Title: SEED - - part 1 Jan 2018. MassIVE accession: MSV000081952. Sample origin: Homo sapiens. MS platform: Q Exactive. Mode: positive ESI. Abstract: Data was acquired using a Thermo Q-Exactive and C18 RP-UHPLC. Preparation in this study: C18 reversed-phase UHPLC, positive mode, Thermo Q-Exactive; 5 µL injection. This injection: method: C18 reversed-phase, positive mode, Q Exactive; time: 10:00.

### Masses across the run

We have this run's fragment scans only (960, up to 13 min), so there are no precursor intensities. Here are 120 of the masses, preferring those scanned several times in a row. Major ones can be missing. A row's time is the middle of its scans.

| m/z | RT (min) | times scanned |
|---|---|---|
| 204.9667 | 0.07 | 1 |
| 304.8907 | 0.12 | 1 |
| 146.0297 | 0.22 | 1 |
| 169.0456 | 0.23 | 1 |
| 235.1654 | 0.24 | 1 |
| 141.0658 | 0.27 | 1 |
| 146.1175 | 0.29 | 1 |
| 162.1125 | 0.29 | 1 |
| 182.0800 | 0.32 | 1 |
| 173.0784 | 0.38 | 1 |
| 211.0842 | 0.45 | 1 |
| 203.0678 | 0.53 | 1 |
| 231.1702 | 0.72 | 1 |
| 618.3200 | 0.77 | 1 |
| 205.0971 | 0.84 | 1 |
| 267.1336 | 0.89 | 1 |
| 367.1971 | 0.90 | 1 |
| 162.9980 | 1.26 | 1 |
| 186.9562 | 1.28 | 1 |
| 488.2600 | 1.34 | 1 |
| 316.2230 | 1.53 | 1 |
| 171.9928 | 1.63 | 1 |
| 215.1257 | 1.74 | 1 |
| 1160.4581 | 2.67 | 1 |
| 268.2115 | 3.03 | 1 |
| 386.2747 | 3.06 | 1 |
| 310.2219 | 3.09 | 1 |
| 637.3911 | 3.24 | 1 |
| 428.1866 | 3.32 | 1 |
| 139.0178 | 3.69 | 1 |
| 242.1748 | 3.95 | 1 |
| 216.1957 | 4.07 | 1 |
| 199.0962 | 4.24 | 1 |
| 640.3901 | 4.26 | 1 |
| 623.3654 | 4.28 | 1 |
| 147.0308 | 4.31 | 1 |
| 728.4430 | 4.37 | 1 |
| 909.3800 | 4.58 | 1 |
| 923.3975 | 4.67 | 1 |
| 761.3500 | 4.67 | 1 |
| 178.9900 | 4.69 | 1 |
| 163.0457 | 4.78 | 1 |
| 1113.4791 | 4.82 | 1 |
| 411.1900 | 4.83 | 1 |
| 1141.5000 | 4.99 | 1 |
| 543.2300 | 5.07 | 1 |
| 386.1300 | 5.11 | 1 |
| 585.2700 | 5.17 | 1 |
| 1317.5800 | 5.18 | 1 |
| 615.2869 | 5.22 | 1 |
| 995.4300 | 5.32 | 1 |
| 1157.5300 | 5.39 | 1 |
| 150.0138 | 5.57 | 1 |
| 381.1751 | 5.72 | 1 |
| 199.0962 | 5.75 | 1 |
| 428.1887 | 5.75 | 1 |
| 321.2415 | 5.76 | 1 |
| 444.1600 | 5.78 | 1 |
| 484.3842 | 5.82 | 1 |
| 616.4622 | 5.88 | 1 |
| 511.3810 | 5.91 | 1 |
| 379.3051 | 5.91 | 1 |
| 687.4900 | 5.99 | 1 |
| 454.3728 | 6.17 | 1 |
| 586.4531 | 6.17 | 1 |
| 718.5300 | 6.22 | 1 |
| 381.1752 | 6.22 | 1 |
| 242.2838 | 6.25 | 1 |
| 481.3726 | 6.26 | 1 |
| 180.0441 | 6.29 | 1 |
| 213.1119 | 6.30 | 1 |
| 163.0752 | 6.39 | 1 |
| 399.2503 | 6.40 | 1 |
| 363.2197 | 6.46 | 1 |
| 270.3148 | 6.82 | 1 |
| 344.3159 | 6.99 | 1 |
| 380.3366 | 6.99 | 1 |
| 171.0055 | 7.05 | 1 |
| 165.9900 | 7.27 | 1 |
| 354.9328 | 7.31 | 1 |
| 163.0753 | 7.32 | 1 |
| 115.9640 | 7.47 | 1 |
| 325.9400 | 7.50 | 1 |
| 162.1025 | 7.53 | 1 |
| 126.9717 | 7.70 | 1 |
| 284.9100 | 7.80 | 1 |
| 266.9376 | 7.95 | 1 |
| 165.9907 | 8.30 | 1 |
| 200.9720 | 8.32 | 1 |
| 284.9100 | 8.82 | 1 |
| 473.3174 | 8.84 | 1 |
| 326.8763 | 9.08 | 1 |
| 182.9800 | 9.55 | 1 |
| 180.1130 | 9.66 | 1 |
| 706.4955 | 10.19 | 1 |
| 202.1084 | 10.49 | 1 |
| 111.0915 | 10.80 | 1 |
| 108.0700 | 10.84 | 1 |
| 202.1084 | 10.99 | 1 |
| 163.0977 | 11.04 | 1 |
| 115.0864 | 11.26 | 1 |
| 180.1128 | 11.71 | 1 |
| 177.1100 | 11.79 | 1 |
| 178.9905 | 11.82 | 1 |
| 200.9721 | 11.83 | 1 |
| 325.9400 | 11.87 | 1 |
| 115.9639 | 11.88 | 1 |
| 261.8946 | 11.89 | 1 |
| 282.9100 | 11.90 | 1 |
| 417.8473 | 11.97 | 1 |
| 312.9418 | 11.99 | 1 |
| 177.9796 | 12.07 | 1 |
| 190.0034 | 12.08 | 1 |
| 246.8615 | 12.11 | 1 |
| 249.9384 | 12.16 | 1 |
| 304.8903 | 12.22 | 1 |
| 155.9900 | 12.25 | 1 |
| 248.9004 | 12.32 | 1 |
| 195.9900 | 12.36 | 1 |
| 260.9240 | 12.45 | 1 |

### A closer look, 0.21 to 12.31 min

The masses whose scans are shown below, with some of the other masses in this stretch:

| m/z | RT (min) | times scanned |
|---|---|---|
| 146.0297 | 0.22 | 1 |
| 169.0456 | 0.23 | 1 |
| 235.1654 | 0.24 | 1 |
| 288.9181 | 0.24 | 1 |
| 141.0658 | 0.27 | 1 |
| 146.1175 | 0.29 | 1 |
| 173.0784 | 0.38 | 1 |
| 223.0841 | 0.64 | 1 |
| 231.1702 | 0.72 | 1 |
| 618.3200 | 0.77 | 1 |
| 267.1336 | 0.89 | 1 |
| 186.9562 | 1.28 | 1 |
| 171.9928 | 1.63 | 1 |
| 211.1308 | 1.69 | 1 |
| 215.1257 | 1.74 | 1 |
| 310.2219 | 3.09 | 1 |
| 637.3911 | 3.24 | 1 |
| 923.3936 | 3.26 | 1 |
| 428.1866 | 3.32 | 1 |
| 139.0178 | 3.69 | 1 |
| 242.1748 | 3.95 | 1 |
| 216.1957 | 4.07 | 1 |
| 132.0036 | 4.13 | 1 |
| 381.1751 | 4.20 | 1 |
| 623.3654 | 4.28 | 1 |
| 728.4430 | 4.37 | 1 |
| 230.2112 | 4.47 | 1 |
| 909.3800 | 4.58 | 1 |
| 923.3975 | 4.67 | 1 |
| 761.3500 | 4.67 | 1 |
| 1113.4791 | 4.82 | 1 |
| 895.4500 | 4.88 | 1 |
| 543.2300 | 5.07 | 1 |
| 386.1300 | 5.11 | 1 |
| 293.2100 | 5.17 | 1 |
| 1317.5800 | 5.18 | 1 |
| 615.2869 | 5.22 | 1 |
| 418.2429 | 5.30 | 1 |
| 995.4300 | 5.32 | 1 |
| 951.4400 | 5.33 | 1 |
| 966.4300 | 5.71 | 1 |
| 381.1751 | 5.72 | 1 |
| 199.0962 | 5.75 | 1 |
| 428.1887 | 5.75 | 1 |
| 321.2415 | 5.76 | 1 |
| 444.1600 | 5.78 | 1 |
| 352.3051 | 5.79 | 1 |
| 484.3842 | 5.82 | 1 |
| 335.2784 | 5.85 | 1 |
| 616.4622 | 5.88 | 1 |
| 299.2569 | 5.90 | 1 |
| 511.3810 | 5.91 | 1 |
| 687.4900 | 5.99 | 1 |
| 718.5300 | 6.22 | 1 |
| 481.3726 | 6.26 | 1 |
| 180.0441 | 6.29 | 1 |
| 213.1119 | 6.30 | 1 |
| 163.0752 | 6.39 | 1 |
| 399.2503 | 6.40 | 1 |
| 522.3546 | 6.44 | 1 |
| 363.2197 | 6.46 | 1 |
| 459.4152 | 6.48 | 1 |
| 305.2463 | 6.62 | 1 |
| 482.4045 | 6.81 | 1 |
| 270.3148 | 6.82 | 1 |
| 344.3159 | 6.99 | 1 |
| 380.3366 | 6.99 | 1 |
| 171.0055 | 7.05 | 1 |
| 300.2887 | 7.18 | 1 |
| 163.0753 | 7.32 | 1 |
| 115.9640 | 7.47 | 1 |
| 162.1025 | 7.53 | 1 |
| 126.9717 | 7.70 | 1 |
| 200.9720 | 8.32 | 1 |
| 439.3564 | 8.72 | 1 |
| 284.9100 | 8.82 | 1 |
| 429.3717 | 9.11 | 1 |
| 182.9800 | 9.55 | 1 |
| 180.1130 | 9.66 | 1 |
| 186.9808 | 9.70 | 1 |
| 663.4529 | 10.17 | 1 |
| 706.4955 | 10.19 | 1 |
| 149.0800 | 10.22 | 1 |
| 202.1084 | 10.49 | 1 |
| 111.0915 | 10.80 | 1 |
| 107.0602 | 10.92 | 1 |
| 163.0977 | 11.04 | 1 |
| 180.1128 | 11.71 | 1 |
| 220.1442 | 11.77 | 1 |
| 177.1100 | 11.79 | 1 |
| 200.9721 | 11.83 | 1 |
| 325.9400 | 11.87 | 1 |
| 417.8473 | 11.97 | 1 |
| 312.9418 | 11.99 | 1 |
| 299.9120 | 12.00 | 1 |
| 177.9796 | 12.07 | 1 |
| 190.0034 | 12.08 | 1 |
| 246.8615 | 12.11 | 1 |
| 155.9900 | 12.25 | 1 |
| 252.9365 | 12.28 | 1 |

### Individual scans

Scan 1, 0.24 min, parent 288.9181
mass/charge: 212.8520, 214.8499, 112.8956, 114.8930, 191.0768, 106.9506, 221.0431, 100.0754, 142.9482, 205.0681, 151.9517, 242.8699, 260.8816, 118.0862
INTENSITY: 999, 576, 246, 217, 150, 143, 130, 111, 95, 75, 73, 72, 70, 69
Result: Likely inorganic or metal-containing ion.

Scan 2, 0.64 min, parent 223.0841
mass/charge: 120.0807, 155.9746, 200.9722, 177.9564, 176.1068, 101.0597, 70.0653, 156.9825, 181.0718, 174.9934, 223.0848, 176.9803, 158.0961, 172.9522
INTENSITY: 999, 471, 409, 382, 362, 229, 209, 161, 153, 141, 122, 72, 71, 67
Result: Composition C9H16KN2O2+; not identified further. Another ion of the same compound would help confirm this. Some main peaks are unassigned, so the spectrum may be mixed.

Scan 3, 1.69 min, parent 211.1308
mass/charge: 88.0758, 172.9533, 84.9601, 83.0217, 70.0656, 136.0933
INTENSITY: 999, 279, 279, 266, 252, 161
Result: Fragments with one fitting formula: 88.0758 C4H10NO+. No formula scored well. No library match.

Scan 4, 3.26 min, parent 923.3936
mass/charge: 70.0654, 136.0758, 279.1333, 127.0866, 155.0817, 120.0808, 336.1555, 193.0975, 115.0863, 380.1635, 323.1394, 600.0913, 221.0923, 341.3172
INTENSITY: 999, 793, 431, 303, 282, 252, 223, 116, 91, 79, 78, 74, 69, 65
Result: Ion C47H55N8O12+, likely [M+H]+ of C47H54N8O12; structure open. Likely class: Polypeptides.
Peak formulas, by exact mass: 70.0654 = C4H8N+; 115.0863 = C5H11N2O+; 120.0808 = C8H10N+; 127.0866 = C6H11N2O+; 136.0758 = C8H10NO+; 155.0817 = C7H11N2O2+; 193.0975 = C10H13N2O2+; 221.0923 = C11H13N2O3+; 279.1333 = C14H19N2O4+; 323.1394 = C19H19N2O3+; 341.3172 = C20H41N2O2+

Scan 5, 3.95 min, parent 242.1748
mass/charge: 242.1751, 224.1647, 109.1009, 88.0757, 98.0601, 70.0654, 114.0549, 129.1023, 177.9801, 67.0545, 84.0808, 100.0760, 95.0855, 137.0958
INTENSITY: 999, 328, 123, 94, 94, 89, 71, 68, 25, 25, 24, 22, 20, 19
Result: Composition C13H24NO3+; not identified further.
Peak formulas, by exact mass: 67.0545 = C5H7+; 70.0654 = C4H8N+; 84.0808 = C5H10N+; 88.0757 = C4H10NO+; 95.0855 = C7H11+; 98.0601 = C5H8NO+; 100.0760 = C5H10NO+; 109.1009 = C8H13+; 114.0549 = C5H8NO2+; 137.0958 = C9H13O+; 224.1647 = C13H22NO2+ (H2O lost); 242.1751 = C13H24NO3+ (precursor)

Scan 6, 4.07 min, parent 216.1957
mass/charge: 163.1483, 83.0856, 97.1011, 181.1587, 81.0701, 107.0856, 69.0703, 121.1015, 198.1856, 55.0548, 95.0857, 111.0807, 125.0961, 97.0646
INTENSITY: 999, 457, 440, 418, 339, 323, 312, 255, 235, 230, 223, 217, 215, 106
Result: Composition C12H26NO2+; not identified further.
Peak formulas, by exact mass: 55.0548 = C4H7+; 69.0703 = C5H9+; 81.0701 = C6H9+; 83.0856 = C6H11+; 95.0857 = C7H11+; 97.0646 = C6H9O+; 97.1011 = C7H13+; 107.0856 = C8H11+; 111.0807 = C7H11O+; 121.1015 = C9H13+; 163.1483 = C12H19+ (2 H2O + NH3 lost); 181.1587 = C12H21O+ (H2O + NH3 lost); 198.1856 = C12H24NO+ (H2O lost)

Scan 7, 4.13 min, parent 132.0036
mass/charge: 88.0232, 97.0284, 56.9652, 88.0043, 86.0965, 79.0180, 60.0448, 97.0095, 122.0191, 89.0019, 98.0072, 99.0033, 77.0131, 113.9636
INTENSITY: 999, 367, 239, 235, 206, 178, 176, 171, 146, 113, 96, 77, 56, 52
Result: No formula scored well. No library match.

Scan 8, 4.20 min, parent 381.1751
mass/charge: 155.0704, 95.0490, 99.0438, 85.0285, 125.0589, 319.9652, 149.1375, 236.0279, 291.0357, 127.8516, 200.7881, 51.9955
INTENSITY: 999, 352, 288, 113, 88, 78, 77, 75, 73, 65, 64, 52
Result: Ion C16H29O10+, likely [M+H]+ of C16H28O10; structure open.
Peak formulas, by exact mass: 85.0285 = C4H5O2+; 95.0490 = C6H7O+; 99.0438 = C5H7O2+; 125.0589 = C7H9O2+; 155.0704 = C8H11O3+

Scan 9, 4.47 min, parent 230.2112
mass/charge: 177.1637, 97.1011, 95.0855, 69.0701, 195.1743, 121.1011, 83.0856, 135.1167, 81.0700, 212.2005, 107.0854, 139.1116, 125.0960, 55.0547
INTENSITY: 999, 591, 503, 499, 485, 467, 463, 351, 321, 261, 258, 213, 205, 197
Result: Composition C13H28NO2+; not identified further. Likely class: Fatty Acyls.
Peak formulas, by exact mass: 55.0547 = C4H7+; 69.0701 = C5H9+; 81.0700 = C6H9+; 83.0856 = C6H11+; 95.0855 = C7H11+; 97.1011 = C7H13+; 107.0854 = C8H11+; 121.1011 = C9H13+; 125.0960 = C8H13O+; 135.1167 = C10H15+; 177.1637 = C13H21+ (2 H2O + NH3 lost); 195.1743 = C13H23O+ (H2O + NH3 lost); 212.2005 = C13H26NO+ (H2O lost)

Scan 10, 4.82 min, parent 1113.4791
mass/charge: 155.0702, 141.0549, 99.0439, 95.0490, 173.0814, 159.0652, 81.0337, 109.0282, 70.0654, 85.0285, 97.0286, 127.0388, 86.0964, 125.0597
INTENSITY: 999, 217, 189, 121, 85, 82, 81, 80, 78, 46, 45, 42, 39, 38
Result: Composition C46H81O30+; not identified further. Another ion of the same compound would help confirm this.
Peak formulas, by exact mass: 81.0337 = C5H5O+; 85.0285 = C4H5O2+; 95.0490 = C6H7O+; 97.0286 = C5H5O2+; 99.0439 = C5H7O2+; 109.0282 = C6H5O2+; 127.0388 = C6H7O3+; 141.0549 = C7H9O3+; 155.0702 = C8H11O3+; 159.0652 = C7H11O4+; 173.0814 = C8H13O4+

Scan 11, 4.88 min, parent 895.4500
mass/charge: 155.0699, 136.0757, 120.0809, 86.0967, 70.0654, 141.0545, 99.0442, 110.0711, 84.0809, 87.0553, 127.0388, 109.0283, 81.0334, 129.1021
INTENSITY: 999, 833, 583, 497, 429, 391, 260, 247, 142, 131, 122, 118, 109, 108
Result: Fragments with one fitting formula: 141.0545 C7H9O3+, 136.0757 C8H10NO+, 129.1021 C6H13N2O+, 127.0388 C6H7O3+, 120.0809 C8H10N+, 110.0711 C5H8N3+, 109.0283 C6H5O2+, 99.0442 C5H7O2+, 87.0553 C3H7N2O+, 86.0967 C5H12N+, 84.0809 C5H10N+, 81.0334 C5H5O+, 70.0654 C4H8N+. Commonly read as 136.0757 (tyrosine immonium), 120.0809 (phenylalanine immonium), 110.0711 (histidine immonium), though other structures fit. No formula scored well. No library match.

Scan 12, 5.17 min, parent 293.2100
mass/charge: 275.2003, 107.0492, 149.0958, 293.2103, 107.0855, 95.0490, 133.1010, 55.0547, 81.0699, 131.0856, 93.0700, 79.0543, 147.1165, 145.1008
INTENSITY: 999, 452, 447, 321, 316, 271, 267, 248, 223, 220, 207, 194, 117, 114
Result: Composition C18H29O3+; not identified further. Likely class: Fatty Acyls.
Peak formulas, by exact mass: 55.0547 = C4H7+; 79.0543 = C6H7+; 81.0699 = C6H9+; 93.0700 = C7H9+; 95.0490 = C6H7O+; 107.0492 = C7H7O+; 107.0855 = C8H11+; 131.0856 = C10H11+; 133.1010 = C10H13+; 145.1008 = C11H13+; 147.1165 = C11H15+; 149.0958 = C10H13O+; 275.2003 = C18H27O2+ (H2O lost); 293.2103 = C18H29O3+ (precursor)

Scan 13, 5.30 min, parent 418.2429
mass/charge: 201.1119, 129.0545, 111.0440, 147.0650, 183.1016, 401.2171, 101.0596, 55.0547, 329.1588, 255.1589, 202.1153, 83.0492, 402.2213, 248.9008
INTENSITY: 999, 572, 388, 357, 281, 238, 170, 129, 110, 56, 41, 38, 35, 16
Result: Composition C20H36NO8+; not identified further.
Peak formulas, by exact mass: 55.0547 = C4H7+; 101.0596 = C5H9O2+; 111.0440 = C6H7O2+; 129.0545 = C6H9O3+; 147.0650 = C6H11O4+; 183.1016 = C10H15O3+; 201.1119 = C10H17O4+; 255.1589 = C14H23O4+; 329.1588 = C16H25O7+ (C4H11NO lost); 401.2171 = C20H33O8+ (NH3 lost)

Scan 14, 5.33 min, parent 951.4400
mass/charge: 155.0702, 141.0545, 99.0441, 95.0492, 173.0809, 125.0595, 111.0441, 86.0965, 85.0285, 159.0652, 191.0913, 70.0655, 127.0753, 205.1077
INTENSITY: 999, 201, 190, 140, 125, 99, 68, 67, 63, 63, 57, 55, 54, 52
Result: Fragments with one fitting formula: 159.0652 C7H11O4+, 155.0702 C8H11O3+, 141.0545 C7H9O3+, 127.0753 C7H11O2+, 125.0595 C7H9O2+, 111.0441 C6H7O2+, 99.0441 C5H7O2+, 95.0492 C6H7O+, 86.0965 C5H12N+, 85.0285 C4H5O2+, 70.0655 C4H8N+. No formula scored well. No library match.

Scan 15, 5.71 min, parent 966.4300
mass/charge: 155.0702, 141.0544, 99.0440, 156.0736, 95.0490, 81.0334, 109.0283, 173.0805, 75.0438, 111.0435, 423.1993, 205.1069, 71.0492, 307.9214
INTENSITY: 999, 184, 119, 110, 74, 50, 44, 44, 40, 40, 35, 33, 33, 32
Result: Fragments with one fitting formula: 155.0702 C8H11O3+, 141.0544 C7H9O3+, 99.0440 C5H7O2+, 95.0490 C6H7O+, 81.0334 C5H5O+. No formula scored well. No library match.

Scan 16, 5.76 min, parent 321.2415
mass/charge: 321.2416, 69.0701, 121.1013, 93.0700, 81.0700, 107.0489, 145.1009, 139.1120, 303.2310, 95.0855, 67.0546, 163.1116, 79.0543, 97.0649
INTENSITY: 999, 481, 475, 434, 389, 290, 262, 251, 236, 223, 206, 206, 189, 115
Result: Composition C20H33O3+; not identified further.
Peak formulas, by exact mass: 67.0546 = C5H7+; 69.0701 = C5H9+; 79.0543 = C6H7+; 81.0700 = C6H9+; 93.0700 = C7H9+; 95.0855 = C7H11+; 97.0649 = C6H9O+; 107.0489 = C7H7O+; 121.1013 = C9H13+; 139.1120 = C9H15O+; 145.1009 = C11H13+; 163.1116 = C11H15O+; 303.2310 = C20H31O2+ (H2O lost); 321.2416 = C20H33O3+ (precursor)

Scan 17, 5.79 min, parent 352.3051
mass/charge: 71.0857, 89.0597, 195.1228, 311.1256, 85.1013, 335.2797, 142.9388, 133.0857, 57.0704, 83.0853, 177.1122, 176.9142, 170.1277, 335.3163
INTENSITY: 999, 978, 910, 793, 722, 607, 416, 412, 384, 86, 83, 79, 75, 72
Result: [M+NH4]+ of C18H38O5; a weak lead is 2-[2-[2-(2-decoxyethoxy)ethoxy]ethoxy]ethanol, CCCCCCCCCCOCCOCCOCCOCCO or something close to it. Likely class: Organooxygen compounds.
Peak formulas, by exact mass: 57.0704 = C4H9+; 71.0857 = C5H11+; 83.0853 = C6H11+; 85.1013 = C6H13+; 195.1228 = C8H19O5+; 335.2797 = C18H39O5+ (NH3 lost)

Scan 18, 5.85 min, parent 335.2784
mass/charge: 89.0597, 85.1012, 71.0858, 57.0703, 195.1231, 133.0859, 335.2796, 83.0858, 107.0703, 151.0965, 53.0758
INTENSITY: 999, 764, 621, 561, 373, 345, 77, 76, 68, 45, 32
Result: Comes out with scan 17, and the two masses fit one molecule, C18H38O5, as [M+NH4]+ there and [M+H]+ here. The ion is then C18H39O5+.
Peak formulas, by exact mass: 57.0703 = C4H9+; 71.0858 = C5H11+; 83.0858 = C6H11+; 85.1012 = C6H13+; 107.0703 = C4H11O3+; 151.0965 = C6H15O4+; 195.1231 = C8H19O5+; 335.2796 = C18H39O5+ (precursor)

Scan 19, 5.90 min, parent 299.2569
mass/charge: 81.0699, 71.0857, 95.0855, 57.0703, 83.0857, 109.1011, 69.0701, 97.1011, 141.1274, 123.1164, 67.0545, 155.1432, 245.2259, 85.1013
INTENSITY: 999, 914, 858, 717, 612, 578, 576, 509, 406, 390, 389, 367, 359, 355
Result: Ion C18H35O3+, likely [M+H]+ of C18H34O3; structure open. Likely class: Fatty Acyls.
Peak formulas, by exact mass: 57.0703 = C4H9+; 67.0545 = C5H7+; 69.0701 = C5H9+; 71.0857 = C5H11+; 81.0699 = C6H9+; 83.0857 = C6H11+; 85.1013 = C6H13+; 95.0855 = C7H11+; 97.1011 = C7H13+; 109.1011 = C8H13+; 123.1164 = C9H15+; 141.1274 = C9H17O+; 155.1432 = C10H19O+; 245.2259 = C18H29+ (3 H2O lost)
Chance of each structure for C18H34O3 [M+H]+: 9-Oxooctadecanoic acid, CCCCCCCCCC(=O)CCCCCCCC(=O)O: 0.46; 10-Oxooctadecanoic acid, CCCCCCCCC(=O)CCCCCCCCC(=O)O: 0.05; FA 18:1+1O, CCCCCCCCC1OC1CCCCCCCC(=O)O: 0.04; none of these: 0.45

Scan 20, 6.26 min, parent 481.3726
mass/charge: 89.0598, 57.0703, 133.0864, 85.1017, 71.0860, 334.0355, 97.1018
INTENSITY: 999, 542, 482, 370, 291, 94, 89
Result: Ion C25H53O8+, likely [M+H]+ of C25H52O8; structure open. Likely class: Organooxygen compounds.
Peak formulas, by exact mass: 57.0703 = C4H9+; 71.0860 = C5H11+; 85.1017 = C6H13+; 89.0598 = C4H9O2+; 97.1018 = C7H13+; 133.0864 = C6H13O3+

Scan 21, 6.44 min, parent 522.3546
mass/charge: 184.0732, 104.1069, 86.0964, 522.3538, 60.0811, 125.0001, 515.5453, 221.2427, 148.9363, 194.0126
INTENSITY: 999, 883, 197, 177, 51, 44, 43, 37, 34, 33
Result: Fragments are those of a lysophosphatidylcholine. Mass fits LPC 18:1, C26H52NO7P, as [M+H]+. The chain is known only by its carbons and double bonds.
Peak formulas, by exact mass: 60.0811 = C3H10N+; 86.0964 = C5H12N+; 104.1069 = C5H14NO+; 125.0001 = C2H6O4P+; 184.0732 = C5H15NO4P+; 522.3538 = C26H53NO7P+ (precursor)

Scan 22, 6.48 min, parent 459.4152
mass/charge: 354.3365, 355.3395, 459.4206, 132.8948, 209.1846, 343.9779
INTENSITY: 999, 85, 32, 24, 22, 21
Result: Best ion formula, uncertain: C26H55N2O4+.
Peak formulas, by exact mass: 354.3365 = C22H44NO2+; 459.4206 = C26H55N2O4+ (precursor)

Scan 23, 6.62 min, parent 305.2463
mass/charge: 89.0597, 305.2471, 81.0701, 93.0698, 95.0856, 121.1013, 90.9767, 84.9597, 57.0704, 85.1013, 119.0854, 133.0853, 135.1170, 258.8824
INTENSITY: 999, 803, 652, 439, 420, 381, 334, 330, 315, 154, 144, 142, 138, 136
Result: Composition C20H33O2+; not identified further.
Peak formulas, by exact mass: 57.0704 = C4H9+; 81.0701 = C6H9+; 85.1013 = C6H13+; 93.0698 = C7H9+; 95.0856 = C7H11+; 119.0854 = C9H11+; 121.1013 = C9H13+; 135.1170 = C10H15+; 305.2471 = C20H33O2+ (precursor)

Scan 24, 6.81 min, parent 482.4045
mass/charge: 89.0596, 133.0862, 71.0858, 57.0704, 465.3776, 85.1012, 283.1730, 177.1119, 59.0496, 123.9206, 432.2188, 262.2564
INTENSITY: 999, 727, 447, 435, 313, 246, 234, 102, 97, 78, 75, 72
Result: Ion C25H56NO7+, likely [M+NH4]+ of C25H52O7; structure open. Likely class: Organooxygen compounds.
Peak formulas, by exact mass: 57.0704 = C4H9+; 59.0496 = C3H7O+; 71.0858 = C5H11+; 85.1012 = C6H13+; 465.3776 = C25H53O7+ (NH3 lost)

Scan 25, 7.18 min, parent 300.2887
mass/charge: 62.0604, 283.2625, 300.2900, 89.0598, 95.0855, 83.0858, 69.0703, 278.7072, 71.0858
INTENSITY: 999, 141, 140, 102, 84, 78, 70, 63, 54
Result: C18H37NO2, seen as [M+H]+. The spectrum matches Palmitoylethanolamide, CCCCCCCCCCCCCCCC(=O)NCCO (MSI level 2). In shorthand, NAE 16:0. Chain isomers are possible. Compound class: Carboximidic acids and derivatives.
Peak formulas, by exact mass: 62.0604 = C2H8NO+; 69.0703 = C5H9+; 71.0858 = C5H11+; 83.0858 = C6H11+; 95.0855 = C7H11+; 283.2625 = C18H35O2+ (NH3 lost); 300.2900 = C18H38NO2+ (precursor)

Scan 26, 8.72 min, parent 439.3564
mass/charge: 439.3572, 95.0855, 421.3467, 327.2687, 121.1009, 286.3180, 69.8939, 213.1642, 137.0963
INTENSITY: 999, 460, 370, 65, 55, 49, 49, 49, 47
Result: Composition C30H47O2+; not identified further.
Peak formulas, by exact mass: 95.0855 = C7H11+; 121.1009 = C9H13+; 137.0963 = C9H13O+; 213.1642 = C16H21+; 327.2687 = C23H35O+; 421.3467 = C30H45O+ (H2O lost); 439.3572 = C30H47O2+ (precursor)

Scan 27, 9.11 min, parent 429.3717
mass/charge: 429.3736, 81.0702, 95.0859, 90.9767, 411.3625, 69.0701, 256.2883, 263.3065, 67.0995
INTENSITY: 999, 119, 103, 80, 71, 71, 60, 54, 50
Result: Composition C29H49O2+; not identified further.
Peak formulas, by exact mass: 69.0701 = C5H9+; 81.0702 = C6H9+; 95.0859 = C7H11+; 411.3625 = C29H47O+ (H2O lost); 429.3736 = C29H49O2+ (precursor)

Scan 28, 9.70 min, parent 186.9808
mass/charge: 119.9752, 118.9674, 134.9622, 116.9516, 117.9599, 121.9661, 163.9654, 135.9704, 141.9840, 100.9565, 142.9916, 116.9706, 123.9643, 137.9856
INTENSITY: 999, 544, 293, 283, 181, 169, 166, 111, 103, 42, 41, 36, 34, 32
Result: Likely inorganic or metal-containing ion.

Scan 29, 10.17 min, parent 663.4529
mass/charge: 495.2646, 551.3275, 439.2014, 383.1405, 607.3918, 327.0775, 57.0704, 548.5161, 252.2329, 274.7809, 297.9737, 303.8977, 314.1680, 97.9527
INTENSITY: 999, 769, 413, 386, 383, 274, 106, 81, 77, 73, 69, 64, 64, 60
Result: Formula C42H63O4P, ion [M+H]+. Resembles Tris(2,4-di-tert-butylphenyl)phosphate (CC(C)(C)c1ccc(OP(=O)(Oc2ccc(C(C)(C)C)cc2C(C)(C)C)Oc2ccc(C(C)(C)C)cc2C(C)(C)C)c(C(C)(C)C)c1) but not peak for peak; possibly an isomer.
Peak formulas, by exact mass: 383.1405 = C22H24O4P+; 439.2014 = C26H32O4P+; 495.2646 = C30H40O4P+; 551.3275 = C34H48O4P+; 607.3918 = C38H56O4P+ (C4H8 lost)

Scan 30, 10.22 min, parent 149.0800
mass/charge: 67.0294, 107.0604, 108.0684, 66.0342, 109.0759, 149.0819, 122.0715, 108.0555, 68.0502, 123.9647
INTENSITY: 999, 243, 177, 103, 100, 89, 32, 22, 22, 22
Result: Ion C7H9N4+, likely [M+H]+ of C7H8N4; structure open.
Peak formulas, by exact mass: 66.0342 = C4H4N+ (C3H5N3 lost); 67.0294 = C3H3N2+ (C4H6N2 lost); 107.0604 = C6H7N2+ (CH2N2 lost); 108.0684 = C6H8N2+•; 109.0759 = C6H9N2+ (CN2 lost); 149.0819 = C7H9N4+ (precursor)

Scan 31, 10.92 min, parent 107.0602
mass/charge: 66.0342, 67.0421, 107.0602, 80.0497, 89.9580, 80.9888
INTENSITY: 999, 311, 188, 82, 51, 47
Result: Composition C6H7N2+; not identified further.
Peak formulas, by exact mass: 66.0342 = C4H4N+ (C2H3N lost); 80.0497 = C5H6N+ (HCN lost); 107.0602 = C6H7N2+ (precursor)

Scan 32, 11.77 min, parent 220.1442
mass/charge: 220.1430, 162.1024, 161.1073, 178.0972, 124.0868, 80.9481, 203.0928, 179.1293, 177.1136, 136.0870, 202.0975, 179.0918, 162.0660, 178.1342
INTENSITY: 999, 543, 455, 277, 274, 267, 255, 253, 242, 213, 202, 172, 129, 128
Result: Ion C12H18N3O+, likely [M+H]+ of C12H17N3O; structure open.
Peak formulas, by exact mass: 124.0868 = C6H10N3+ (C6H8O lost); 136.0870 = C7H10N3+ (C5H8O lost); 161.1073 = C10H13N2+ (C2H5NO lost); 162.0660 = C8H8N3O+ (C4H10 lost); 162.1024 = C9H12N3+ (C3H6O lost); 178.0972 = C9H12N3O+ (C3H6 lost); 178.1342 = C10H16N3+ (C2H2O lost); 220.1430 = C12H18N3O+ (precursor)

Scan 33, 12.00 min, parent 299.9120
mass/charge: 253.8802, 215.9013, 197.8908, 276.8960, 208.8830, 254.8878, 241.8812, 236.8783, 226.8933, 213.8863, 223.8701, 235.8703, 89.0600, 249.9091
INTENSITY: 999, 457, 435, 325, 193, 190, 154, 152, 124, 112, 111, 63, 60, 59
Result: Likely inorganic or metal-containing ion.

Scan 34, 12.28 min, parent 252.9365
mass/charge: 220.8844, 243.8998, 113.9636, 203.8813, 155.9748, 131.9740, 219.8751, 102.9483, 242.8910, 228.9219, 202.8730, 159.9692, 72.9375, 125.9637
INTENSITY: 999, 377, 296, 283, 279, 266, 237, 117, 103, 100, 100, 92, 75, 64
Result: Likely inorganic or metal-containing ion.

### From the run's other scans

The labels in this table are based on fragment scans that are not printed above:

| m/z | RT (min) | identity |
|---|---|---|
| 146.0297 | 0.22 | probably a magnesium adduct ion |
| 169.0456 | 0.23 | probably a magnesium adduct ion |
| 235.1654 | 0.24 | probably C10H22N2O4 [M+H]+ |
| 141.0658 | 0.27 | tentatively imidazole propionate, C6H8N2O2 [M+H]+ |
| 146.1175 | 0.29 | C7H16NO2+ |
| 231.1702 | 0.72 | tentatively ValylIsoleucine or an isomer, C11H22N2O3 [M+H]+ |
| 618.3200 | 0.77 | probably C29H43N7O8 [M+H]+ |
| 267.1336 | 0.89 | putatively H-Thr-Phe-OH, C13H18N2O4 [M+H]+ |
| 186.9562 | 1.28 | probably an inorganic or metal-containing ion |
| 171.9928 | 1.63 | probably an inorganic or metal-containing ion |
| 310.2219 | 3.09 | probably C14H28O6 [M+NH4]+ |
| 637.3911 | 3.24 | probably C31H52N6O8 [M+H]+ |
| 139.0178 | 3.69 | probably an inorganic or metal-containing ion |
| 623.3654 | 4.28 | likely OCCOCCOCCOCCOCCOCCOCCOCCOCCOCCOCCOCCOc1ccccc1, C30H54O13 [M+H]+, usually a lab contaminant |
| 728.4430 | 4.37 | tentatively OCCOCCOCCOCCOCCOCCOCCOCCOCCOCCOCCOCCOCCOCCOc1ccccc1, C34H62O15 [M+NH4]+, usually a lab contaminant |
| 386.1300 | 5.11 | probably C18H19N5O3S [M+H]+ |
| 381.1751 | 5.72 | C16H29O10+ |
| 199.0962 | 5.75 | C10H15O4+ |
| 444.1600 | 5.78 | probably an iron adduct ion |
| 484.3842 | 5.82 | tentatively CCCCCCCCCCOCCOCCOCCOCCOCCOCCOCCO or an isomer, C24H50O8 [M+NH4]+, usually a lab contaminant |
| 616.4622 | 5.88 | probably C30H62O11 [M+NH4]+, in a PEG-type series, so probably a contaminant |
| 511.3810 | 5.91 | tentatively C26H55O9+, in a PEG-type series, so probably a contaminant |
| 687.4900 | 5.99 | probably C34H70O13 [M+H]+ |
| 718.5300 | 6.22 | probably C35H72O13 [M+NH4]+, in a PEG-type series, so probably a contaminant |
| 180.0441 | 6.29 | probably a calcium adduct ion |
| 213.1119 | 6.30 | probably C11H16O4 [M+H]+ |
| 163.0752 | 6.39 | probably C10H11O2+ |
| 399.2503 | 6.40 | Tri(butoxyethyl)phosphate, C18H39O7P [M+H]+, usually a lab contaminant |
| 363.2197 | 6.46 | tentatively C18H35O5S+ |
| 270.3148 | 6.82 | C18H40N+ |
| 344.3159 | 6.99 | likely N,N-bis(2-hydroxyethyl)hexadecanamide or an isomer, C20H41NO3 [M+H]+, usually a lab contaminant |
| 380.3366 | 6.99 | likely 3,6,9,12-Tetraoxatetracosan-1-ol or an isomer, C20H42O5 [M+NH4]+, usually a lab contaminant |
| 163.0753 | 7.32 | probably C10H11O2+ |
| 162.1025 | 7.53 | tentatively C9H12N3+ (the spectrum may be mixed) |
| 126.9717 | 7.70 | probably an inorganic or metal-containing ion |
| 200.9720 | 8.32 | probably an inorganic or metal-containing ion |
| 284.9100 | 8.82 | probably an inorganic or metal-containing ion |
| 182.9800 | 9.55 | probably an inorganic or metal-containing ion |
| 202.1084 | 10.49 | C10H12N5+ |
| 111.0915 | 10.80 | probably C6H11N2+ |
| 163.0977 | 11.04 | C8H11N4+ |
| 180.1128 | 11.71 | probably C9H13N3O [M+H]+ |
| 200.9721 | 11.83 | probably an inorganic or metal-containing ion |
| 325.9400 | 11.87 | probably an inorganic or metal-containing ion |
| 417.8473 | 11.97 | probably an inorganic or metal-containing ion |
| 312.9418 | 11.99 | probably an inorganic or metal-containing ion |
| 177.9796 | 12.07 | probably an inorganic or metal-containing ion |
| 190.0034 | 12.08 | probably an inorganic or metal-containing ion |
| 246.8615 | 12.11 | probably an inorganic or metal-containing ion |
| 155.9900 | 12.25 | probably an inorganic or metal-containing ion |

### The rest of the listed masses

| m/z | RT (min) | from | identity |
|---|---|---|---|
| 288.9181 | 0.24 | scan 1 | probably an inorganic or metal-containing ion |
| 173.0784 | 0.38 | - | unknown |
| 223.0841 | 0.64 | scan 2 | probably C9H16KN2O2+ (the spectrum may be mixed) |
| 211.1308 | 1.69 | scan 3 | unknown |
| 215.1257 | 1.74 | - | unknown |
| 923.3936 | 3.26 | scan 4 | probably C47H54N8O12 [M+H]+ |
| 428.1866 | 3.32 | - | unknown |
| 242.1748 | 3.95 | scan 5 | C13H24NO3+ |
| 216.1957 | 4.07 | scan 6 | C12H26NO2+ |
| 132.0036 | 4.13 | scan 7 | unknown |
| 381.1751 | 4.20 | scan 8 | probably C16H28O10 [M+H]+ |
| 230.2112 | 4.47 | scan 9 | C13H28NO2+ |
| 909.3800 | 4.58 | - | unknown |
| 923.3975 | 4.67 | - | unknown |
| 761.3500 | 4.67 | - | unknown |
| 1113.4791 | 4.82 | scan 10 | probably C46H81O30+ |
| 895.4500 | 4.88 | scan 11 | unknown |
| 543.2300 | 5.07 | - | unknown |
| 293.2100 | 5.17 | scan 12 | C18H29O3+ |
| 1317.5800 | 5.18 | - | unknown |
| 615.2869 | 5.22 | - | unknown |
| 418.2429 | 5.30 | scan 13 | C20H36NO8+ |
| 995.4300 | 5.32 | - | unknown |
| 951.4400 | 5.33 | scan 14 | unknown |
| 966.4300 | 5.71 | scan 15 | unknown |
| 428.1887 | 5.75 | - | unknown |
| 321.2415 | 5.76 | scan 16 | C20H33O3+ |
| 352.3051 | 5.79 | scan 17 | tentatively 2-[2-[2-(2-decoxyethoxy)ethoxy]ethoxy]ethanol or an isomer, C18H38O5 [M+NH4]+, usually a lab contaminant |
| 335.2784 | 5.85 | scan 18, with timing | probably [M+H]+ of the molecule that gives 352.3051 (C18H38O5), usually a lab contaminant |
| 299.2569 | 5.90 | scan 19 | probably C18H34O3 [M+H]+ |
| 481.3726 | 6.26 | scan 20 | probably C25H52O8 [M+H]+, in a PEG-type series, so probably a contaminant |
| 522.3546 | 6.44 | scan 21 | LPC 18:1, C26H52NO7P [M+H]+ |
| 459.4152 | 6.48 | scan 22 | tentatively C26H55N2O4+ |
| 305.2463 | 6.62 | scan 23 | C20H33O2+ |
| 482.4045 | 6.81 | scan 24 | probably C25H52O7 [M+NH4]+ |
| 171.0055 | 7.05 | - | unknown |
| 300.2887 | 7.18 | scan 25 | putatively Palmitoylethanolamide or an isomer, C18H37NO2 [M+H]+ |
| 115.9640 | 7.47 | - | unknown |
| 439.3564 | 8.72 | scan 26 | C30H47O2+ |
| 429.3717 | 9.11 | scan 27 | C29H49O2+ |
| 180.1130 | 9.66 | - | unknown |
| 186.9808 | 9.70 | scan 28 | probably an inorganic or metal-containing ion |
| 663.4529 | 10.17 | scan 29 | tentatively Tris(2,4-di-tert-butylphenyl)phosphate or an isomer, C42H63O4P [M+H]+, usually a lab contaminant |
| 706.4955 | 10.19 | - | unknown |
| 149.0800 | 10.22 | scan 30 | probably C7H8N4 [M+H]+ |
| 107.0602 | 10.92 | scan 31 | C6H7N2+ |
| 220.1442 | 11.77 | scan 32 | probably C12H17N3O [M+H]+ |
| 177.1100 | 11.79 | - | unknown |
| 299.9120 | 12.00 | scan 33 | probably an inorganic or metal-containing ion |
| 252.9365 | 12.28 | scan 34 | probably an inorganic or metal-containing ion |

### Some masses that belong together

- At 5.79 min, 2 masses probably come from one molecule, tentatively 2-[2-[2-(2-decoxyethoxy)ethoxy]ethoxy]ethanol or an isomer (C18H38O5), usually a lab contaminant: 352.3051 [M+NH4]+ and 335.2784 [M+H]+.